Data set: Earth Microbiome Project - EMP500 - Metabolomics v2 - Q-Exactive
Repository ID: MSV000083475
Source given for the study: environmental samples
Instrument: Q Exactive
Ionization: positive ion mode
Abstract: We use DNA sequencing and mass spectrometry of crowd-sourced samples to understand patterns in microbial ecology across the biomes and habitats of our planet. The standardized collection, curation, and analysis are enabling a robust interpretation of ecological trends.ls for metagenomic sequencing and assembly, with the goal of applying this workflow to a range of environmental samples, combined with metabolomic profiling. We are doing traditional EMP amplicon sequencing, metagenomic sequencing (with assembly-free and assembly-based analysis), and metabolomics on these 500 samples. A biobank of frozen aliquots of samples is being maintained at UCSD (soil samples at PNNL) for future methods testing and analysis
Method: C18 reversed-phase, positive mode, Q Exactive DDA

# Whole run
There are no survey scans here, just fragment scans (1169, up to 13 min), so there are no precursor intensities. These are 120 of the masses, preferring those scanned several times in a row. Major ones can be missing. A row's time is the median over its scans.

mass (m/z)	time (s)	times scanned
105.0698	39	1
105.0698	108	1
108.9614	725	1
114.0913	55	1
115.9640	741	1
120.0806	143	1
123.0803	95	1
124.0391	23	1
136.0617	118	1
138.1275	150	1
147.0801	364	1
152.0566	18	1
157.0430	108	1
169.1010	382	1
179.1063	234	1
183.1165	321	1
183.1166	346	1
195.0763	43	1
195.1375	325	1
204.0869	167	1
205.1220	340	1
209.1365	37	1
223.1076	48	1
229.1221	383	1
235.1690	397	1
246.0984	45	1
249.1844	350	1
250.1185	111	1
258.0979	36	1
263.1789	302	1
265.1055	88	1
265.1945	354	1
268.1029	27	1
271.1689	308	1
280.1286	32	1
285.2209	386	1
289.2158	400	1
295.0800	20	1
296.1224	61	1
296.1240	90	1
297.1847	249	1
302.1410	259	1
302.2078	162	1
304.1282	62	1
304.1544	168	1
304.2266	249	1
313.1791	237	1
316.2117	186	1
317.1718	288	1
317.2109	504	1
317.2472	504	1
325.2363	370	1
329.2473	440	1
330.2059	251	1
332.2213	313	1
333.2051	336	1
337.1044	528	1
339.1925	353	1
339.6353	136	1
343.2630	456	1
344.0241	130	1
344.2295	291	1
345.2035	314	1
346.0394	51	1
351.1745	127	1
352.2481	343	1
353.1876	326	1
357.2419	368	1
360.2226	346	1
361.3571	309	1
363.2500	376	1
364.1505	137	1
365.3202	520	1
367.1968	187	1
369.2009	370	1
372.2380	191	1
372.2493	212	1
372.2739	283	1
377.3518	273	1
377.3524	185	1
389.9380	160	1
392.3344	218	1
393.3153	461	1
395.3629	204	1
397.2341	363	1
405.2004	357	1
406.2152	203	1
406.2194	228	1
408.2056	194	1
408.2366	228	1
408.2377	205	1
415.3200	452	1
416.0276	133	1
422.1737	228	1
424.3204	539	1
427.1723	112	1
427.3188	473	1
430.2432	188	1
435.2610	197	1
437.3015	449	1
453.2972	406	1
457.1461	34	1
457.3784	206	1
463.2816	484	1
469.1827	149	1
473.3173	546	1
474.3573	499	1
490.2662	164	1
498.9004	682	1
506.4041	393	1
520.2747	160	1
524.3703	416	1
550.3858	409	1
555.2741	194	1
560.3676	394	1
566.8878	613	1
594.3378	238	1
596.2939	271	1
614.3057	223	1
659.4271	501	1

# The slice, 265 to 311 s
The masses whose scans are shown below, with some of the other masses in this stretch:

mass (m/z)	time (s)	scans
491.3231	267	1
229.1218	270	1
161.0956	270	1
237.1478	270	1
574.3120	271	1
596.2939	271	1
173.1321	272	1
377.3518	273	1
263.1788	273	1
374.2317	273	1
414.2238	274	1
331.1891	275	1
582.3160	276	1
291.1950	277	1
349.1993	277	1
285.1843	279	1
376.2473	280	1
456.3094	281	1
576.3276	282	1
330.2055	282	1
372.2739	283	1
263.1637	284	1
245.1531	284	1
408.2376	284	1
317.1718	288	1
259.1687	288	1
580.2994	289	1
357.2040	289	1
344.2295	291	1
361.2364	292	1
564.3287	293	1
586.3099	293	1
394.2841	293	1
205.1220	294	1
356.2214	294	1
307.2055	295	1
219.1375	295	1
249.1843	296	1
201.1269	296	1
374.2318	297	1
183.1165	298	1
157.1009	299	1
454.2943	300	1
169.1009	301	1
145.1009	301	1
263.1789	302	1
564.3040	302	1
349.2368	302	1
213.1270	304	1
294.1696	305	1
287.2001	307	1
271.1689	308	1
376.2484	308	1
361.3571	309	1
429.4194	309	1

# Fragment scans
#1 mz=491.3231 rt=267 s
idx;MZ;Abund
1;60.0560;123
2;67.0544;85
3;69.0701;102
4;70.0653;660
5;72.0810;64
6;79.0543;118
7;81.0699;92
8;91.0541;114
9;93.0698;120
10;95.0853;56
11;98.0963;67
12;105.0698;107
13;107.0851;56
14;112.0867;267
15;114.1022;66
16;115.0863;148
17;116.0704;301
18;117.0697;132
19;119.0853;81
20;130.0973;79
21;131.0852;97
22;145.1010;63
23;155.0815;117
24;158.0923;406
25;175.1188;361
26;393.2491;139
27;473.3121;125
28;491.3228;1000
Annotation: Likely formula C26H42N4O5 ([M+H]+, ion C26H43N4O5+). Confidence 0.82. Likely class: Carboxylic acids and derivatives.
Fragment ions:
67.0544 C5H7+
69.0701 C5H9+
70.0653 C4H8N+
72.0810 C4H10N+
79.0543 C6H7+
81.0699 C6H9+
91.0541 C7H7+
93.0698 C7H9+
95.0853 C7H11+
98.0963 C6H12N+
105.0698 C8H9+
107.0851 C8H11+
112.0867 C5H10N3+
114.1022 C5H12N3+
115.0863 C5H11N2O+
116.0704 C5H10NO2+
117.0697 C9H9+
119.0853 C9H11+
130.0973 C5H12N3O+
131.0852 C10H11+
145.1010 C11H13+
155.0815 C7H11N2O2+
158.0923 C6H12N3O2+
175.1188 C6H15N4O2+
393.2491 C20H33N4O4+ (loss of C6H10O)
473.3121 C26H41N4O4+ (loss of H2O)
491.3228 precursor

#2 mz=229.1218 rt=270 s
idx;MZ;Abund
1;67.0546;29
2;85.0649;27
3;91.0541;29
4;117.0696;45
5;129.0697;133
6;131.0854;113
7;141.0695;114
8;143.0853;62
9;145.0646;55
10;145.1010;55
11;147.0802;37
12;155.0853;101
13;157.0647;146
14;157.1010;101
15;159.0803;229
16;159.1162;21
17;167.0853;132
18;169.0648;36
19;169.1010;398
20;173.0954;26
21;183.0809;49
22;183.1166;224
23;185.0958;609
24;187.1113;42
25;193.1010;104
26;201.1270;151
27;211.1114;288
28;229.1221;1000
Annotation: Composition C15H17O2+; not identified further. Confidence 1.00.
Fragment ions:
67.0546 C5H7+
85.0649 C5H9O+
91.0541 C7H7+
117.0696 C9H9+
129.0697 C10H9+
131.0854 C10H11+ (loss of C5H6O2)
141.0695 C11H9+ (loss of C4H8O2)
143.0853 C11H11+ (loss of C4H6O2)
145.0646 C10H9O+ (loss of C5H8O)
145.1010 C11H13+ (loss of C4H4O2)
147.0802 C10H11O+ (loss of C5H6O)
155.0853 C12H11+ (loss of C3H6O2)
157.0647 C11H9O+ (loss of C4H8O)
157.1010 C12H13+ (loss of C3H4O2)
159.0803 C11H11O+ (loss of C4H6O)
167.0853 C13H11+ (loss of C2H6O2)
169.0648 C12H9O+ (loss of C3H8O)
169.1010 C13H13+ (loss of C2H4O2)
173.0954 C12H13O+ (loss of C3H4O)
183.0809 C13H11O+ (loss of C2H6O)
183.1166 C14H15+ (loss of CH2O2)
185.0958 C13H13O+ (loss of C2H4O)
187.1113 C13H15O+ (loss of C2H2O)
193.1010 C15H13+ (loss of 2 H2O)
201.1270 C14H17O+ (loss of CO)
211.1114 C15H15O+ (loss of H2O)
229.1221 precursor

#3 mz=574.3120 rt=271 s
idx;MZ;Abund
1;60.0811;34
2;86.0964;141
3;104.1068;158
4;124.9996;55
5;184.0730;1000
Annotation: Composition C28H49NO9P+; not identified further. Confidence 1.00.
Fragment ions:
86.0964 C5H12N+
104.1068 C5H14NO+
124.9996 C2H6O4P+
184.0730 C5H15NO4P+

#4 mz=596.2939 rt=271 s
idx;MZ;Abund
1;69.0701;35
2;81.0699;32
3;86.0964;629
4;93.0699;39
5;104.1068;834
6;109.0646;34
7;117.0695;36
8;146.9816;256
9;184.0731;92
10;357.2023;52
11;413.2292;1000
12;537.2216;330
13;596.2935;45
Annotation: Likely formula C28H48NO9P ([M+Na]+, ion C28H48NNaO9P+). Confidence 0.97. Likely class: Glycerophospholipids.
Fragment ions:
86.0964 C5H12N+
104.1068 C5H14NO+
146.9816 C2H5NaO4P+
537.2216 C25H39NaO9P+ (loss of C3H9N)
596.2935 precursor

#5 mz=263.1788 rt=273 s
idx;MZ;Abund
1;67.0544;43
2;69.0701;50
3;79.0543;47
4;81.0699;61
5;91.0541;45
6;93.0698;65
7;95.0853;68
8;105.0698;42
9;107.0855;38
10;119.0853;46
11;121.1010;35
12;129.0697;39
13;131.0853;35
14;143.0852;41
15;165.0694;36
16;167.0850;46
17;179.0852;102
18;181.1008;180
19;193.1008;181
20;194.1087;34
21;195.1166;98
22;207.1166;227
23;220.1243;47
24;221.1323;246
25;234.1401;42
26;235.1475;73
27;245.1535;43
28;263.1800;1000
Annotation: Ion formula probably C20H23+. Confidence 0.80.
Fragment ions:
67.0544 C5H7+
69.0701 C5H9+
79.0543 C6H7+
81.0699 C6H9+
91.0541 C7H7+
93.0698 C7H9+
95.0853 C7H11+
105.0698 C8H9+
107.0855 C8H11+
119.0853 C9H11+
121.1010 C9H13+
129.0697 C10H9+
131.0853 C10H11+
143.0852 C11H11+
165.0694 C13H9+ (loss of C7H14)
167.0850 C13H11+ (loss of C7H12)
179.0852 C14H11+ (loss of C6H12)
181.1008 C14H13+ (loss of C6H10)
193.1008 C15H13+ (loss of C5H10)
194.1087 C15H14+•
195.1166 C15H15+ (loss of C5H8)
207.1166 C16H15+ (loss of C4H8)
220.1243 C17H16+•
221.1323 C17H17+ (loss of C3H6)
234.1401 C18H18+•
235.1475 C18H19+ (loss of C2H4)
263.1800 precursor

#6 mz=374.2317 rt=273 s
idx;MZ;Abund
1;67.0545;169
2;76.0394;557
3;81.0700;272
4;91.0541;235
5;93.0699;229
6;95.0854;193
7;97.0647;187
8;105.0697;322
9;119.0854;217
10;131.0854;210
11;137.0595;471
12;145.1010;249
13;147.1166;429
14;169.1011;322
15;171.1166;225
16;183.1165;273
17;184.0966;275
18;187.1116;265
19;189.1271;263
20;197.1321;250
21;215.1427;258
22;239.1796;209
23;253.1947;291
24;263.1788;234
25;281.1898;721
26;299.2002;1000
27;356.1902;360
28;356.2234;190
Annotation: Composition C22H32NO4+; not identified further. Confidence 0.97. Likely class: Carboxylic acids and derivatives.
Fragment ions:
67.0545 C5H7+
76.0394 C2H6NO2+
81.0700 C6H9+
91.0541 C7H7+
93.0699 C7H9+
95.0854 C7H11+
97.0647 C6H9O+
105.0697 C8H9+
119.0854 C9H11+
131.0854 C10H11+
137.0595 C8H9O2+
145.1010 C11H13+
147.1166 C11H15+
169.1011 C13H13+
171.1166 C13H15+
183.1165 C14H15+
184.0966 C9H14NO3+
187.1116 C13H15O+
189.1271 C13H17O+
197.1321 C15H17+
215.1427 C15H19O+
239.1796 C18H23+
253.1947 C19H25+
263.1788 C20H23+
281.1898 C20H25O+ (loss of C2H7NO3)
299.2002 C20H27O2+ (loss of C2H5NO2)

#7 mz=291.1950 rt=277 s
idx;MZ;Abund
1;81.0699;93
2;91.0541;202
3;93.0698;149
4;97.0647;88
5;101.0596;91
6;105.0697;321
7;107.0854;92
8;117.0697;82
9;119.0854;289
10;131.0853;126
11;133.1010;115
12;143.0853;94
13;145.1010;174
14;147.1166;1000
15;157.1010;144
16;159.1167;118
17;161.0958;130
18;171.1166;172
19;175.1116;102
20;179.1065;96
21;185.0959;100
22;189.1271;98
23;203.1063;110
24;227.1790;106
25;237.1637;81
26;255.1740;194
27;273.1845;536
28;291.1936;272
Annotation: Level 3: related to the [M+H-2H2O]+ ion of Carboprost, CCCCCC(C)(O)C=CC1C(O)CC(O)C1CC=CCCCC(=O)O, with -C3H6 (-42.0470 Da). Ion formula C18H27O3+. The formula is firmer than the structure.
Fragment ions:
81.0699 C6H9+
91.0541 C7H7+
93.0698 C7H9+
105.0697 C8H9+
107.0854 C8H11+
117.0697 C9H9+
119.0854 C9H11+
131.0853 C10H11+
133.1010 C10H13+
143.0853 C11H11+
145.1010 C11H13+
147.1166 C11H15+
157.1010 C12H13+
159.1167 C12H15+
161.0958 C11H13O+
171.1166 C13H15+
175.1116 C12H15O+
189.1271 C13H17O+
203.1063 C13H15O2+ (loss of C5H12O)
237.1637 C18H21+ (loss of 3 H2O)
255.1740 C18H23O+ (loss of 2 H2O)
273.1845 C18H25O2+ (loss of H2O)
291.1936 precursor

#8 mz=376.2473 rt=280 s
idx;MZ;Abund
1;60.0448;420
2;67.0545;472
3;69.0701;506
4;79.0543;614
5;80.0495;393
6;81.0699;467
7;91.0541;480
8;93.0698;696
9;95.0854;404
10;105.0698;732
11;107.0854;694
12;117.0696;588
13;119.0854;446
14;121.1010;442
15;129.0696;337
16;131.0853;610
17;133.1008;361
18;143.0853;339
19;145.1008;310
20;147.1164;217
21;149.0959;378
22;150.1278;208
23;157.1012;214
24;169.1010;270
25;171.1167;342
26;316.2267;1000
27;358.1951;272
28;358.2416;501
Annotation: Composition C22H34NO4+; not identified further. Confidence 0.99.
Fragment ions:
60.0448 C2H6NO+
67.0545 C5H7+
69.0701 C5H9+
79.0543 C6H7+
80.0495 C5H6N+
81.0699 C6H9+
91.0541 C7H7+
93.0698 C7H9+
95.0854 C7H11+
105.0698 C8H9+
107.0854 C8H11+
117.0696 C9H9+
119.0854 C9H11+
121.1010 C9H13+
129.0696 C10H9+
131.0853 C10H11+
133.1008 C10H13+
143.0853 C11H11+
145.1008 C11H13+
147.1164 C11H15+
149.0959 C10H13O+
150.1278 C10H16N+
157.1012 C12H13+
169.1010 C13H13+
171.1167 C13H15+
316.2267 C20H30NO2+ (loss of C2H4O2)

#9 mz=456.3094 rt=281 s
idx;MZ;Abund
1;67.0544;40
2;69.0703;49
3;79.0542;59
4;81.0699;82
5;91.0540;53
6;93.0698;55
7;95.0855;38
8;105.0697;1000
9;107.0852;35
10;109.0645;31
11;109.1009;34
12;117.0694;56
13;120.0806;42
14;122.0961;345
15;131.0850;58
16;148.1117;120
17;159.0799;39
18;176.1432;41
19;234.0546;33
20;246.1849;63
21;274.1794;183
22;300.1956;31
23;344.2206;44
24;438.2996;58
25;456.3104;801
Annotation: Precursor ion composition C28H42NO4+; no structure assigned.
Fragment ions:
67.0544 C5H7+
69.0703 C5H9+
79.0542 C6H7+
81.0699 C6H9+
91.0540 C7H7+
93.0698 C7H9+
105.0697 C8H9+
117.0694 C9H9+
120.0806 C8H10N+
122.0961 C8H12N+
131.0850 C10H11+
148.1117 C10H14N+
176.1432 C12H18N+
246.1849 C16H24NO+
274.1794 C17H24NO2+
344.2206 C21H30NO3+
438.2996 C28H40NO3+ (loss of H2O)
456.3104 precursor

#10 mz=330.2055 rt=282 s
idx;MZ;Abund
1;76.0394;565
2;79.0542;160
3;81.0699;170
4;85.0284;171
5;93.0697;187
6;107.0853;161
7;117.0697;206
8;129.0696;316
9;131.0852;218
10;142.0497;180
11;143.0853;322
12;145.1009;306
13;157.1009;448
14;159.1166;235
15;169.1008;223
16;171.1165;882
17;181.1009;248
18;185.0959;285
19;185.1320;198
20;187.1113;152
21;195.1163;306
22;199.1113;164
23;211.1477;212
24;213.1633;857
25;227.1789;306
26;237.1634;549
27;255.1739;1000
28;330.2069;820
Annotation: Ion formula probably C20H28NO3+. Confidence 0.53.
Fragment ions:
76.0394 C2H6NO2+
79.0542 C6H7+
81.0699 C6H9+
85.0284 C4H5O2+
93.0697 C7H9+
107.0853 C8H11+
117.0697 C9H9+
129.0696 C10H9+
131.0852 C10H11+
142.0497 C6H8NO3+
143.0853 C11H11+
145.1009 C11H13+
157.1009 C12H13+
159.1166 C12H15+
169.1008 C13H13+
171.1165 C13H15+
181.1009 C14H13+
185.0959 C13H13O+
185.1320 C14H17+
187.1113 C13H15O+
195.1163 C15H15+
199.1113 C14H15O+
211.1477 C16H19+
213.1633 C16H21+
227.1789 C17H23+
237.1634 C18H21+ (loss of C2H7NO3)
255.1739 C18H23O+ (loss of C2H5NO2)
330.2069 precursor

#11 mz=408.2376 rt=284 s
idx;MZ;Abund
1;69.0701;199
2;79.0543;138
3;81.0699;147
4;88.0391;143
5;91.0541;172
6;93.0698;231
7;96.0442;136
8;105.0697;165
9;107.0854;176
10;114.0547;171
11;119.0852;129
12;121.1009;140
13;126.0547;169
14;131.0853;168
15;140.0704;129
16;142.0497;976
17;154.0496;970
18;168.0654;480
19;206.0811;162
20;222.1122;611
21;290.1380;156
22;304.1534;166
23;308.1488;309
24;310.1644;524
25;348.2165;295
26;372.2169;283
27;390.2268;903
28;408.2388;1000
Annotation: Composition C22H34NO6+; not identified further. Confidence 1.00.
Fragment ions:
69.0701 C5H9+
79.0543 C6H7+
81.0699 C6H9+
88.0391 C3H6NO2+
91.0541 C7H7+
93.0698 C7H9+
96.0442 C5H6NO+
105.0697 C8H9+
107.0854 C8H11+
114.0547 C5H8NO2+
119.0852 C9H11+
121.1009 C9H13+
126.0547 C6H8NO2+
131.0853 C10H11+
140.0704 C7H10NO2+
142.0497 C6H8NO3+
154.0496 C7H8NO3+
168.0654 C8H10NO3+
206.0811 C11H12NO3+
222.1122 C12H16NO3+
290.1380 C16H20NO4+
304.1534 C17H22NO4+
308.1488 C16H22NO5+
310.1644 C16H24NO5+ (loss of C6H10O)
348.2165 C20H30NO4+ (loss of C2H4O2)
372.2169 C22H30NO4+ (loss of 2 H2O)
390.2268 C22H32NO5+ (loss of H2O)
408.2388 precursor

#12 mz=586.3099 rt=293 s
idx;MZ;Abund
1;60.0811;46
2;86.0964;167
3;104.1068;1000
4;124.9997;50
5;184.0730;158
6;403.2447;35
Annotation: Likely formula C27H50NO9P ([M+Na]+, ion C27H50NNaO9P+). A better scan would help confirm this. Confidence 0.81.
Fragment ions:
60.0811 C3H10N+
86.0964 C5H12N+
104.1068 C5H14NO+

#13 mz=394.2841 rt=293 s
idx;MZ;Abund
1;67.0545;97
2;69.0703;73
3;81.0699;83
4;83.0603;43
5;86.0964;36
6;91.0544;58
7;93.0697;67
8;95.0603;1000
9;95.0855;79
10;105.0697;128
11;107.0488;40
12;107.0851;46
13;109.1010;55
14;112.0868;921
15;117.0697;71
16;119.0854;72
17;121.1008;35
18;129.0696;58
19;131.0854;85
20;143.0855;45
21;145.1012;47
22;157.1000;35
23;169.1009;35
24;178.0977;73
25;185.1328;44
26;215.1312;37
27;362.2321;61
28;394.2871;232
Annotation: Candidate ion formulas, none certain: C25H36N3O+, score 0.16. Small ions: 131.0854 C10H11+, 129.0696 C10H9+, 119.0854 C9H11+, 117.0697 C9H9+, 112.0868 C5H10N3+, 109.1010 C8H13+, 105.0697 C8H9+, 95.0855 C7H11+, 95.0603 C5H7N2+, 93.0697 C7H9+, 91.0544 C7H7+, 81.0699 C6H9+, 69.0703 C5H9+, 67.0545 C5H7+.

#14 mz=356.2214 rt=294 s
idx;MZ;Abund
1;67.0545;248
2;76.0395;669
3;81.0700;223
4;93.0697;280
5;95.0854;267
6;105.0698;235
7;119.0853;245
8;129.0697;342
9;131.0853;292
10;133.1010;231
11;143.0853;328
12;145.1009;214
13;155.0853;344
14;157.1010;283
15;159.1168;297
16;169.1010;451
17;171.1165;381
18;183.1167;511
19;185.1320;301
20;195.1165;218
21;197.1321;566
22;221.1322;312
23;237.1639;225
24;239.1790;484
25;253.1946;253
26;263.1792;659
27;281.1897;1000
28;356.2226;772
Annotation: Ion formula probably C22H30NO3+. Confidence 0.78.
Fragment ions:
67.0545 C5H7+
76.0395 C2H6NO2+
81.0700 C6H9+
93.0697 C7H9+
95.0854 C7H11+
105.0698 C8H9+
119.0853 C9H11+
129.0697 C10H9+
131.0853 C10H11+
133.1010 C10H13+
143.0853 C11H11+
145.1009 C11H13+
155.0853 C12H11+
157.1010 C12H13+
159.1168 C12H15+
169.1010 C13H13+
171.1165 C13H15+
183.1167 C14H15+
185.1320 C14H17+
195.1165 C15H15+
197.1321 C15H17+
221.1322 C17H17+
237.1639 C18H21+
239.1790 C18H23+
253.1946 C19H25+
263.1792 C20H23+ (loss of C2H7NO3)
281.1897 C20H25O+ (loss of C2H5NO2)
356.2226 precursor

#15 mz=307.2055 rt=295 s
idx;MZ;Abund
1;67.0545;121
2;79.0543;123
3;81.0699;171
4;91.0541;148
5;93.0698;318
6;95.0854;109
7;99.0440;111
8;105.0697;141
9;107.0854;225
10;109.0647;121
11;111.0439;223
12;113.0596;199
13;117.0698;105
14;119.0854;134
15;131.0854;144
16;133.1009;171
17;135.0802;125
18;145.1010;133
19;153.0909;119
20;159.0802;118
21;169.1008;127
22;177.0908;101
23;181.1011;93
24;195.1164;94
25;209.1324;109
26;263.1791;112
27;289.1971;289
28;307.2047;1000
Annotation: Ion formula probably C22H27O+. A better scan would help confirm this. Confidence 0.90.
Fragment ions:
67.0545 C5H7+
79.0543 C6H7+
81.0699 C6H9+
91.0541 C7H7+
93.0698 C7H9+
95.0854 C7H11+
105.0697 C8H9+
107.0854 C8H11+
109.0647 C7H9O+
117.0698 C9H9+
119.0854 C9H11+
131.0854 C10H11+
133.1009 C10H13+
135.0802 C9H11O+
145.1010 C11H13+
159.0802 C11H11O+
169.1008 C13H13+
181.1011 C14H13+
195.1164 C15H15+
209.1324 C16H17+ (loss of C6H10O)
263.1791 C20H23+ (loss of C2H4O)
307.2047 precursor

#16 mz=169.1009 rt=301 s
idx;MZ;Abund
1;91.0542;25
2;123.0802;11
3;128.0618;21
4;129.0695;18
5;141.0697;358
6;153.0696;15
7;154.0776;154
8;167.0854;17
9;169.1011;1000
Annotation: Composition C13H13+; not identified further. Confidence 1.00.
Fragment ions:
91.0542 C7H7+ (loss of C6H6)
129.0695 C10H9+ (loss of C3H4)
141.0697 C11H9+ (loss of C2H4)
153.0696 C12H9+ (loss of CH4)
154.0776 C12H10+•
169.1011 precursor

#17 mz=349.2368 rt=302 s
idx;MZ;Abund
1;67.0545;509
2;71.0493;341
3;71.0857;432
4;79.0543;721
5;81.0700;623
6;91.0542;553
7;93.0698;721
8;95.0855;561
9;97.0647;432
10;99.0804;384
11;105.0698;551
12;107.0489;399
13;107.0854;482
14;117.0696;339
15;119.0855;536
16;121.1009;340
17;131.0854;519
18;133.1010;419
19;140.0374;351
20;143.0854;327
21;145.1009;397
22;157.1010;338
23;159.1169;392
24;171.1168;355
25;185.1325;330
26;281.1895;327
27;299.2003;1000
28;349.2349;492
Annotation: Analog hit: 7-hydroxy-1,4a-dimethyl-9-oxo-7-propan-2-yl-2,3,4,4b,5,6,10,10a-octahydrophenanthrene-1-carboxylic acid | CC(C)C1(O)C=C2C(=O)CC3C(C)(C(=O)O)CCCC3(C)C2CC1 | [M+H]+ | delta +14.0157 | +CH2. So [M+H]+ of C21H32O4. The scaffold is a hypothesis.
Fragment ions:
67.0545 C5H7+
71.0857 C5H11+
79.0543 C6H7+
81.0700 C6H9+
91.0542 C7H7+
93.0698 C7H9+
95.0855 C7H11+
97.0647 C6H9O+
105.0698 C8H9+
107.0489 C7H7O+
107.0854 C8H11+
117.0696 C9H9+
119.0855 C9H11+
121.1009 C9H13+
131.0854 C10H11+
133.1010 C10H13+
143.0854 C11H11+
145.1009 C11H13+
157.1010 C12H13+
159.1169 C12H15+
171.1168 C13H15+
185.1325 C14H17+
349.2349 precursor

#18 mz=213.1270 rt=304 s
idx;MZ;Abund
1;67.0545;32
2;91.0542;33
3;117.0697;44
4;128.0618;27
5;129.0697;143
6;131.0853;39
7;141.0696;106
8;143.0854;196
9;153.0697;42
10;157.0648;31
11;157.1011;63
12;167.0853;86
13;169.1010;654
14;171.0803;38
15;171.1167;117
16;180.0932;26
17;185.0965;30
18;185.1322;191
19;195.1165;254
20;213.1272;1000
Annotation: Composition C15H17O+; not identified further. Confidence 1.00.
Fragment ions:
67.0545 C5H7+
91.0542 C7H7+
117.0697 C9H9+ (loss of C6H8O)
129.0697 C10H9+ (loss of C5H8O)
131.0853 C10H11+ (loss of C5H6O)
141.0696 C11H9+ (loss of C4H8O)
143.0854 C11H11+ (loss of C4H6O)
153.0697 C12H9+ (loss of C3H8O)
157.0648 C11H9O+ (loss of C4H8)
157.1011 C12H13+ (loss of C3H4O)
167.0853 C13H11+ (loss of C2H6O)
169.1010 C13H13+ (loss of C2H4O)
171.0803 C12H11O+ (loss of C3H6)
171.1167 C13H15+ (loss of C2H2O)
185.0965 C13H13O+ (loss of C2H4)
185.1322 C14H17+ (loss of CO)
195.1165 C15H15+ (loss of H2O)
213.1272 precursor

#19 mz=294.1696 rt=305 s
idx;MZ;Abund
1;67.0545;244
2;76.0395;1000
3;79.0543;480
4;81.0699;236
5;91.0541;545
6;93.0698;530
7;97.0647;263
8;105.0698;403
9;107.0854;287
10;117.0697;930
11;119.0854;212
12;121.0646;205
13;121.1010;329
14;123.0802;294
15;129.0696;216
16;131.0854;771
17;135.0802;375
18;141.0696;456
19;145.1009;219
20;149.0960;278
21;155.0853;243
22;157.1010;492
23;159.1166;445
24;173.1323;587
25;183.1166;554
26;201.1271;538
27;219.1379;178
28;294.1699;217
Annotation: Composition C16H24NO4+; not identified further. Confidence 0.99. Likely class: Carboxylic acids and derivatives.
Fragment ions:
67.0545 C5H7+
76.0395 C2H6NO2+
79.0543 C6H7+
81.0699 C6H9+
91.0541 C7H7+
93.0698 C7H9+
97.0647 C6H9O+
105.0698 C8H9+
107.0854 C8H11+
117.0697 C9H9+
119.0854 C9H11+
121.0646 C8H9O+
121.1010 C9H13+
123.0802 C8H11O+
129.0696 C10H9+
131.0854 C10H11+
135.0802 C9H11O+
141.0696 C11H9+
145.1009 C11H13+
149.0960 C10H13O+
155.0853 C12H11+
157.1010 C12H13+
159.1166 C12H15+
173.1323 C13H17+
183.1166 C14H15+
201.1271 C14H17O+ (loss of C2H7NO3)
219.1379 C14H19O2+ (loss of C2H5NO2)
294.1699 precursor

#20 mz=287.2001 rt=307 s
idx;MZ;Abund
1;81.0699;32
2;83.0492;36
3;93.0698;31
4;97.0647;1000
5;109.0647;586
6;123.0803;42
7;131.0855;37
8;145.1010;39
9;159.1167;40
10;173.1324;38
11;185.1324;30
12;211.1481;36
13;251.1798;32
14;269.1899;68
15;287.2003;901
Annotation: [M+H]+, C19H26O2, CC12CCC3C(CCC4=CC(=O)CCC43C)C1CCC2=O, 4-Androstene-3,17-dione [level 2] The spectrum does not separate it from Androst-5-ene-3,17-dione (CC12CCC3C(CC=C4CC(=O)CCC43C)C1CCC2=O). Belongs to Lipids and lipid-like molecules / Steroids and steroid derivatives.
Fragment ions:
81.0699 C6H9+
83.0492 C5H7O+
93.0698 C7H9+
97.0647 C6H9O+
109.0647 C7H9O+
123.0803 C8H11O+
131.0855 C10H11+
145.1010 C11H13+
159.1167 C12H15+
173.1324 C13H17+
185.1324 C14H17+
211.1481 C16H19+ (loss of C3H8O2)
251.1798 C19H23+ (loss of 2 H2O)
269.1899 C19H25O+ (loss of H2O)
287.2003 precursor

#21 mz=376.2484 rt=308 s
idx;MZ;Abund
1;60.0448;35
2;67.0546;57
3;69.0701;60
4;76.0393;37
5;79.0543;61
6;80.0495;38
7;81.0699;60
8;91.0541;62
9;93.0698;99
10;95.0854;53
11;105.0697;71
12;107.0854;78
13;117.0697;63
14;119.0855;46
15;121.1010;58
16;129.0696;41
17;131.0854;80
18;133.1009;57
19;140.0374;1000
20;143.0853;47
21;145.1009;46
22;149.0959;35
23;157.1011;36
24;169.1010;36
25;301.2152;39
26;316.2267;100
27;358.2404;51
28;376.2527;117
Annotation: Ion formula probably C22H34NO4+. Some main peaks are unassigned, so the spectrum may be mixed.

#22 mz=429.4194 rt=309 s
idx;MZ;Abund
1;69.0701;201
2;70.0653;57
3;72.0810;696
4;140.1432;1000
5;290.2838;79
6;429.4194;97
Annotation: Likely formula C29H52N2 ([M+H]+, ion C29H53N2+). Confidence 0.97.
Fragment ions:
69.0701 C5H9+
70.0653 C4H8N+
72.0810 C4H10N+
140.1432 C9H18N+
290.2838 C20H36N+
429.4194 precursor
Ranked candidates for C29H52N2 [M+H]+:
CC(C)=CCNCCCCN(CC=C(C)C)CC1C(C)=CCC2C(C)(C)CCCC12C: 56%
not listed: 44%

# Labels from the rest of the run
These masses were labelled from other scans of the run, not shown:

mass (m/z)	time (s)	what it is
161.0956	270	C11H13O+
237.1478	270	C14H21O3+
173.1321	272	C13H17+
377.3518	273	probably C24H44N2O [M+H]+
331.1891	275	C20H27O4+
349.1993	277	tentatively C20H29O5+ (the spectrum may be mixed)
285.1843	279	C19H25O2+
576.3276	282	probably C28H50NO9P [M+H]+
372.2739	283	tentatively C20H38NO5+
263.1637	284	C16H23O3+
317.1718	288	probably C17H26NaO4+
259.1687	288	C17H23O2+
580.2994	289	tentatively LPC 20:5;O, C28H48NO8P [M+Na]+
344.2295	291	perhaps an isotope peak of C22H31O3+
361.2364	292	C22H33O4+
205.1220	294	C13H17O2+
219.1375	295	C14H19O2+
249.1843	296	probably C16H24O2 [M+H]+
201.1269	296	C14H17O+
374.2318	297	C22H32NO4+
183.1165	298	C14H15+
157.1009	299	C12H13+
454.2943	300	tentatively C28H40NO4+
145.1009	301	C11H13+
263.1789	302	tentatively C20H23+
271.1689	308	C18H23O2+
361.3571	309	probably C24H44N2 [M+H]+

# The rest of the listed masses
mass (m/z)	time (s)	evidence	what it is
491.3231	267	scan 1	probably C26H42N4O5 [M+H]+
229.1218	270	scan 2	C15H17O2+
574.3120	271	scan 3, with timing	probably [M+H]+ of the molecule that gives 596.2939 (C28H48NO9P)
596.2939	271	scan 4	probably C28H48NO9P [M+Na]+
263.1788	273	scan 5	tentatively C20H23+
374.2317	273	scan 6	C22H32NO4+
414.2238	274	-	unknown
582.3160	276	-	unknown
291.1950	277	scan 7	C18H27O3+
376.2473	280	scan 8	C22H34NO4+
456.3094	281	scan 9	C28H42NO4+
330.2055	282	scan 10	tentatively C20H28NO3+
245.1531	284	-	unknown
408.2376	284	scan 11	C22H34NO6+
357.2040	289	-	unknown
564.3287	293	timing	probably [M+H]+ of the molecule that gives 586.3099 (C27H50NO9P)
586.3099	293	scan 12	probably C27H50NO9P [M+Na]+
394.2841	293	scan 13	unknown
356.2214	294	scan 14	tentatively C22H30NO3+
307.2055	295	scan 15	tentatively C22H27O+
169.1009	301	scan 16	C13H13+
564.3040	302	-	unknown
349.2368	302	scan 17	probably C21H32O4 [M+H]+
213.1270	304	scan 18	C15H17O+
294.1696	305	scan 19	C16H24NO4+
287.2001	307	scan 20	putatively 4-Androstene-3,17-dione or an isomer, C19H26O2 [M+H]+
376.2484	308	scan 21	tentatively C22H34NO4+ (the spectrum may be mixed)
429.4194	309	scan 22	probably C29H52N2 [M+H]+

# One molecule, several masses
- At 271 s, 2 masses probably come from one molecule, C28H48NO9P: 596.2939 [M+Na]+ and 574.3120 [M+H]+.
- At 293 s, 2 masses probably come from one molecule, C27H50NO9P: 586.3099 [M+Na]+ and 564.3287 [M+H]+.